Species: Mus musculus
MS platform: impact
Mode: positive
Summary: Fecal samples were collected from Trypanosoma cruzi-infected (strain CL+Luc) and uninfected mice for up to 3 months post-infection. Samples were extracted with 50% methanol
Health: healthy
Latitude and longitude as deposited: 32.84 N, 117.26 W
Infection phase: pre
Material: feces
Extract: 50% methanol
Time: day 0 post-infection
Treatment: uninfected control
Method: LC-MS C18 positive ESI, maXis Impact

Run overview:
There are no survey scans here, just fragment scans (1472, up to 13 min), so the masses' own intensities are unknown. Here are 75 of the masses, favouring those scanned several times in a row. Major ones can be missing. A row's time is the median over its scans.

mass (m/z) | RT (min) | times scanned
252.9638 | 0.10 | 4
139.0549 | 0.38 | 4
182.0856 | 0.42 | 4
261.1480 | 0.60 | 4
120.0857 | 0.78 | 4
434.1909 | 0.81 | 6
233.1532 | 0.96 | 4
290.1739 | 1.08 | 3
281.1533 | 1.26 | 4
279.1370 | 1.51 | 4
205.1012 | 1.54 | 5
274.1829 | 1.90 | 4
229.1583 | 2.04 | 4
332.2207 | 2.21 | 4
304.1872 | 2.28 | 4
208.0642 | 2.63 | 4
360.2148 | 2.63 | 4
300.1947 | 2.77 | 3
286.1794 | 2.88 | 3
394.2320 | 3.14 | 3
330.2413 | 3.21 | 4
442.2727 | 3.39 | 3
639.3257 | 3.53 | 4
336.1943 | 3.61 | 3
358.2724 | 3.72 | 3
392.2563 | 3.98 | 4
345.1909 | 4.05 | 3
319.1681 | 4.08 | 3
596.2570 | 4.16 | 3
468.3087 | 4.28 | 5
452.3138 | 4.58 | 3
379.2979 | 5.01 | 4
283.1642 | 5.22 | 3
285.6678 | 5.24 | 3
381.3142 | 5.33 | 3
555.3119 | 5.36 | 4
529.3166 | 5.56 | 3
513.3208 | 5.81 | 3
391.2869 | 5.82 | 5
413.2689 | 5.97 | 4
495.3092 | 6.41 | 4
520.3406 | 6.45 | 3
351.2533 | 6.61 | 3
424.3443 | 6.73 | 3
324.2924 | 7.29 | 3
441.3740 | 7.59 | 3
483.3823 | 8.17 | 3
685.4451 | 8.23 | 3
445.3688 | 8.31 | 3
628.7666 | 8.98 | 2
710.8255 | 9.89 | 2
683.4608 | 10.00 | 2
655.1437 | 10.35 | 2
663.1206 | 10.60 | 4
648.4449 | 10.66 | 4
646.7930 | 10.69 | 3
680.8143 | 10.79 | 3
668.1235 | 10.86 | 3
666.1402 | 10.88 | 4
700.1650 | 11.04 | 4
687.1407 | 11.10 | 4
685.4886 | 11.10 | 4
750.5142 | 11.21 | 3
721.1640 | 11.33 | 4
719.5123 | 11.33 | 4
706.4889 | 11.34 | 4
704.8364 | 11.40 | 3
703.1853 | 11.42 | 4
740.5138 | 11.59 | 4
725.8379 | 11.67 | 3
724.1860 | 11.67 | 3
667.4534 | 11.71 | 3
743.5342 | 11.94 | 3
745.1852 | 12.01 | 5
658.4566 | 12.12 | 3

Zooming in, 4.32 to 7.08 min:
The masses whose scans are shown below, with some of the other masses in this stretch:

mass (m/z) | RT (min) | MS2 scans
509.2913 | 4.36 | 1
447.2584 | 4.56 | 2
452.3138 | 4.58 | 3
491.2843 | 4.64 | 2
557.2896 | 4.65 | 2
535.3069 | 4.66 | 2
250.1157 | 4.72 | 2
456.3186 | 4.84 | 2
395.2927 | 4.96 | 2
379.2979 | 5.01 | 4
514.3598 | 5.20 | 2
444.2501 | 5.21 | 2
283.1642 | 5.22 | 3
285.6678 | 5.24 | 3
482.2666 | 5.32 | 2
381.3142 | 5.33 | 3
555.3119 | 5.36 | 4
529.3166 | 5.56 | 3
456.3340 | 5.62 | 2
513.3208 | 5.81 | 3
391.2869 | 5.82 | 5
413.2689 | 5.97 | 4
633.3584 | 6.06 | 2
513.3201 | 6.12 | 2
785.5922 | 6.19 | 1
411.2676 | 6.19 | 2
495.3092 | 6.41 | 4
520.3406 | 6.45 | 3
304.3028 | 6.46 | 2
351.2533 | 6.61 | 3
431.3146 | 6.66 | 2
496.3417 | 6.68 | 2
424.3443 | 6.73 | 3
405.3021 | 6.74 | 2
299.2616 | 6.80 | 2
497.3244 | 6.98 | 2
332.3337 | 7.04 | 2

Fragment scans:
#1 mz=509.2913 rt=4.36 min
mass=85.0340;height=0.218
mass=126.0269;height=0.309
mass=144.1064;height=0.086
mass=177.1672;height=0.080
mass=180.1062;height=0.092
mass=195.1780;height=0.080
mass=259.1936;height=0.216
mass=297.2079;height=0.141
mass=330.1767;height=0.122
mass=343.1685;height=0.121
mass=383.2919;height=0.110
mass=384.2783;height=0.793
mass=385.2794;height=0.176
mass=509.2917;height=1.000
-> Likely formula C23H44N2O8S ([M+H]+, ion C23H45N2O8S+). Class: Fatty Acyls.
Fragment ions:
- 180.1062: C7H18NO2S+
- 259.1936: C14H27O4+
- 297.2079: C17H29O4+
- 330.1767: C16H28NO4S+
- 383.2919: C21H39N2O4+
- 384.2783: C21H38NO5+
- 509.2917: precursor
Candidates for C23H44N2O8S [M+H]+, with the chance of each:
- C[N+](C)(C)CC(CC(=O)[O-])OC(=O)CCCCCCCCCCCCC(=O)NCCS(=O)(=O)O (in silico) 22%
- other 78%

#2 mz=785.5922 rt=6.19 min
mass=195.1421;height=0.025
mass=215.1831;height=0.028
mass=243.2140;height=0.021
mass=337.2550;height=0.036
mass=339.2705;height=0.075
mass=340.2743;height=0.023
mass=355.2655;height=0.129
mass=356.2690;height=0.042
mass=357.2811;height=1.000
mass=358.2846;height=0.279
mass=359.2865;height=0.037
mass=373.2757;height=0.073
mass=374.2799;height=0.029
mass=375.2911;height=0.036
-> Ion formula C48H81O8+; adduct and structure open. Class: Steroids and steroid derivatives.
Fragment ions:
- 339.2705: C24H35O+
- 355.2655: C24H35O2+
- 357.2811: C24H37O2+
- 373.2757: C24H37O3+

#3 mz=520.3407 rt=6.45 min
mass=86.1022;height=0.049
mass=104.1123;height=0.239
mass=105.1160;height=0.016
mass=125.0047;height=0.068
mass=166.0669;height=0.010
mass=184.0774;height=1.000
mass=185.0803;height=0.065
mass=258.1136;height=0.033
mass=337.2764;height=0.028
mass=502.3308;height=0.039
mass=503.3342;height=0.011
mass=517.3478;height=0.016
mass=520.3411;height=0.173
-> C26H50NO7P, seen as [M+H]+: LPC 18:2.
Fragment ions:
- 166.0669: C12H8N+
- 184.0774: C12H10NO+
- 502.3308: C26H49NO6P+ (H2O lost)
- 520.3411: precursor

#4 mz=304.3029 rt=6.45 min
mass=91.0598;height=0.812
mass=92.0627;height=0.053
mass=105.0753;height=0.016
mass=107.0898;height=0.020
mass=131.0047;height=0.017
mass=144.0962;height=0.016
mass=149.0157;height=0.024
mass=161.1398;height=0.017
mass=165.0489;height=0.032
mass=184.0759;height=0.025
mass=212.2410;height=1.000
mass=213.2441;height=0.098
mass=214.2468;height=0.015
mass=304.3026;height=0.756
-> Ion formula probably C21H38N+. A better scan would help confirm this. Much of the strong signal is not assigned to this ion.

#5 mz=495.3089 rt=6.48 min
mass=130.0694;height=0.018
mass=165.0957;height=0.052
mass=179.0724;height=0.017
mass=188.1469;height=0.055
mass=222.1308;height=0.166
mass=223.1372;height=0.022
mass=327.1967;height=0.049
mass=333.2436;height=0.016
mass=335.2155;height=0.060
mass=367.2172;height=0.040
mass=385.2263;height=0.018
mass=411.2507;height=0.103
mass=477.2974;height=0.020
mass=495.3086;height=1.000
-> Ion formula probably C29H40N3O4+. The selected precursor is its M+1 isotope peak.

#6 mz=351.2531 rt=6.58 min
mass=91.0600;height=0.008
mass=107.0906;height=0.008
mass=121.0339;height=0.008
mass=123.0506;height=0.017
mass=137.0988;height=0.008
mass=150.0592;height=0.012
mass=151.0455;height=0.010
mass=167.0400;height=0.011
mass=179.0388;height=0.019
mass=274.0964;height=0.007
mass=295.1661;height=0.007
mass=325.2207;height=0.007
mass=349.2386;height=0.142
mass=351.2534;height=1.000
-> Ion formula probably C19H36NaO4+. This ion alone may not settle the call.

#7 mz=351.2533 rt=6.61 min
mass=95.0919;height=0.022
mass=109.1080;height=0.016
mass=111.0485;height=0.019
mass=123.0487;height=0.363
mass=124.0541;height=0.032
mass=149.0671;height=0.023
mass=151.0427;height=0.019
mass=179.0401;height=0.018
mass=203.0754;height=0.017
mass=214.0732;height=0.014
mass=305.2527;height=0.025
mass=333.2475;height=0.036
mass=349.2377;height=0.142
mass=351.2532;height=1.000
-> Ion formula C19H36NaO4+; adduct and structure open. This ion alone may not settle the call.

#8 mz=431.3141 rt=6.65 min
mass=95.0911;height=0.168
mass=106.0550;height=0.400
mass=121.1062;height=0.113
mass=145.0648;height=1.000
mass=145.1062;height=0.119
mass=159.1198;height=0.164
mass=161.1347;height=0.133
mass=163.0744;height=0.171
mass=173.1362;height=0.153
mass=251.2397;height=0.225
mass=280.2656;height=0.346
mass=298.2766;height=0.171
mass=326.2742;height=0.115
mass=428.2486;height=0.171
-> Likely formula C22H42N2O6 ([M+H]+, ion C22H43N2O6+). Class: Carboxylic acids and derivatives.
Fragment ions:
- 145.0648: C10H9O+
- 161.1347: C12H17+
- 251.2397: C17H31O+
- 280.2656: C18H34NO+
- 298.2766: C18H36NO2+

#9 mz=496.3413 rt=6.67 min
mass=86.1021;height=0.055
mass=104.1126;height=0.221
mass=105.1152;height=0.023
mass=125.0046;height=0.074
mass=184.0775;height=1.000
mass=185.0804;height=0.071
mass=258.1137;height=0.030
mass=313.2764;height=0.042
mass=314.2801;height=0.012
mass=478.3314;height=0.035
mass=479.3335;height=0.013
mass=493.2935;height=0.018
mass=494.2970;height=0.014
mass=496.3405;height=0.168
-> Ion formula C24H51NO7P+; adduct and structure open. Class: Glycerophospholipids.
Fragment ions:
- 184.0775: C12H10NO+
- 313.2764: C19H37O3+
- 496.3405: precursor

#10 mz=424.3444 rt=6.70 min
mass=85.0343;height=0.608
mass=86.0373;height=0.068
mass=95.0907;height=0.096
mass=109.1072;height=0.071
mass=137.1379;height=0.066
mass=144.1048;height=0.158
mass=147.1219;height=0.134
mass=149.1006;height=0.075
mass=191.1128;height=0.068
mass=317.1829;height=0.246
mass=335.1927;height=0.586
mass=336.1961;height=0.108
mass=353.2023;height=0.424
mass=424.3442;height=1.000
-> Ion formula probably C25H46NO4+. Much of the strong signal is not assigned to this ion.

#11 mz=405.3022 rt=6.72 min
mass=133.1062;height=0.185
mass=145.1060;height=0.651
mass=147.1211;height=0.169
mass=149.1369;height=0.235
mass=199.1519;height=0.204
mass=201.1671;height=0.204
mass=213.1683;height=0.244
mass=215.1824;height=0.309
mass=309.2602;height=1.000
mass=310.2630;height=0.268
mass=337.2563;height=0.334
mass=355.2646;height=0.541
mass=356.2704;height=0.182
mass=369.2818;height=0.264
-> Ion formula C25H41O4+; adduct and structure open. A better scan would help confirm this.

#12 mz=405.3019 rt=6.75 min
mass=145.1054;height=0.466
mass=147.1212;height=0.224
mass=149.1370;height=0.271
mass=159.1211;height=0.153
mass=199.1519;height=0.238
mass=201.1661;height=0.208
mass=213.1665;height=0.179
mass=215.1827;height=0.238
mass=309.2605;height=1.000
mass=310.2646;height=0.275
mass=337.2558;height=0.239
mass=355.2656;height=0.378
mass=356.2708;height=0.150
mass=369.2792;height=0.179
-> methyl (3alpha)-3-hydroxy-12-oxocholan-24-oate, C25H40O4, [M+H]+, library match (level 2). SMILES COC(=O)CCC(C)C1CCC2C3CCC4CC(O)CCC4(C)C3CC(=O)C12C.
Fragment ions:
- 201.1661: C15H21+
- 213.1665: C16H21+
- 215.1827: C16H23+
- 309.2605: C23H33+
- 337.2558: C24H33O+
- 355.2656: C24H35O2+
- 369.2792: C25H37O2+ (2 H2O lost)

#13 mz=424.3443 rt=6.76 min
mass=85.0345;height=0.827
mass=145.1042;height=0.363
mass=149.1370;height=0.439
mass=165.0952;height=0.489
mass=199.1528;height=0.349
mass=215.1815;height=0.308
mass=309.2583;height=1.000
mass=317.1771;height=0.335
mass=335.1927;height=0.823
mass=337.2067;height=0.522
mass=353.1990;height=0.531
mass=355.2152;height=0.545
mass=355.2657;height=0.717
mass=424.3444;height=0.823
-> Ion formula probably C25H46NO4+. A better scan would help confirm this. Much of the strong signal is not assigned to this ion.

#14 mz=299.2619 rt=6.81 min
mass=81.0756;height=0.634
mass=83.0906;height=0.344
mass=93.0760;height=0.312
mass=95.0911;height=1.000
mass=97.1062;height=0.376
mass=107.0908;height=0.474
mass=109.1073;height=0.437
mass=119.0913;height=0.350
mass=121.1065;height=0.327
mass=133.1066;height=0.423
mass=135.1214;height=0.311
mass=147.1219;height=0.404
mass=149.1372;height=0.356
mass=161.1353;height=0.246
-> Ion formula probably C18H35O3+. A better scan would help confirm this. Much of the strong signal is not assigned to this ion.

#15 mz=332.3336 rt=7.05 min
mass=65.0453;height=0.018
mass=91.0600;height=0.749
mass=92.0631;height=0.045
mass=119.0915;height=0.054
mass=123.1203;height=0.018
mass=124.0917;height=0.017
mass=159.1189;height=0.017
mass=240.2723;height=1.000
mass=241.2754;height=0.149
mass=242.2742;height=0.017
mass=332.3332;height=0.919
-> [M]+ of C23H42N: Benzyl-dimethyl-tetradecylammonium, CCCCCCCCCCCCCC[N+](C)(C)Cc1ccccc1, or an isomer much like it. Class: Benzene and substituted derivatives.
Fragment ions:
- 240.2723: C16H34N+ (C7H8 lost)
- 332.3332: precursor

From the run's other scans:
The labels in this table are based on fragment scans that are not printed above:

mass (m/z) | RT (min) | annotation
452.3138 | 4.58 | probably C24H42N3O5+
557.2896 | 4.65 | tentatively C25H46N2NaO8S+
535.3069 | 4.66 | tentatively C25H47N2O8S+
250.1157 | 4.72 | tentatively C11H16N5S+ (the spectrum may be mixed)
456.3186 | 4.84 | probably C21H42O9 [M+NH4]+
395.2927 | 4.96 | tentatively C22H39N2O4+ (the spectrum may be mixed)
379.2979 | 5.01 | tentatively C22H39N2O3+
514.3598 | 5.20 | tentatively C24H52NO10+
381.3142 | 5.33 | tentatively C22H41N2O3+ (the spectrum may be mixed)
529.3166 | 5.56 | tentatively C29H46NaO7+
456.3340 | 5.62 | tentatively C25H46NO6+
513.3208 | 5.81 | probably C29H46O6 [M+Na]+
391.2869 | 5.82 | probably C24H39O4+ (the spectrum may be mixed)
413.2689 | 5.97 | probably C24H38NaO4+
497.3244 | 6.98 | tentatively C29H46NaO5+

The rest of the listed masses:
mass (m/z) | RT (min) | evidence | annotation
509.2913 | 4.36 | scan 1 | probably C23H44N2O8S [M+H]+
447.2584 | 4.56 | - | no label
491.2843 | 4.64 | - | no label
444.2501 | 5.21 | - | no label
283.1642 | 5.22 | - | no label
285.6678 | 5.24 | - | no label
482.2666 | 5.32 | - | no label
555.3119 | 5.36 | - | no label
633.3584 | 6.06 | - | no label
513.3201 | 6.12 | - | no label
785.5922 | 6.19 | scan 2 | C48H81O8+
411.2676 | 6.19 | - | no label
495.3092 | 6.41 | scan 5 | perhaps an isotope peak of C29H40N3O4+
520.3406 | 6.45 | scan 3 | putatively LPC 18:2, C26H50NO7P [M+H]+
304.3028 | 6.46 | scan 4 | tentatively C21H38N+ (the spectrum may be mixed)
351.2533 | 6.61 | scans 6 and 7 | tentatively C19H36NaO4+
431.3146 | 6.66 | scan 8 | probably C22H42N2O6 [M+H]+
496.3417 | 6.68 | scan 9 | C24H51NO7P+
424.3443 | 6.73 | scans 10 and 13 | tentatively C25H46NO4+ (the spectrum may be mixed)
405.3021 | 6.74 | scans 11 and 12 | putatively methyl (3alpha)-3-hydroxy-12-oxocholan-24-oate, C25H40O4 [M+H]+
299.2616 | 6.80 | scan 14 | tentatively C18H35O3+ (the spectrum may be mixed)
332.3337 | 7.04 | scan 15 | Benzyl-dimethyl-tetradecylammonium or an isomer, C23H42N [M]+, usually a lab contaminant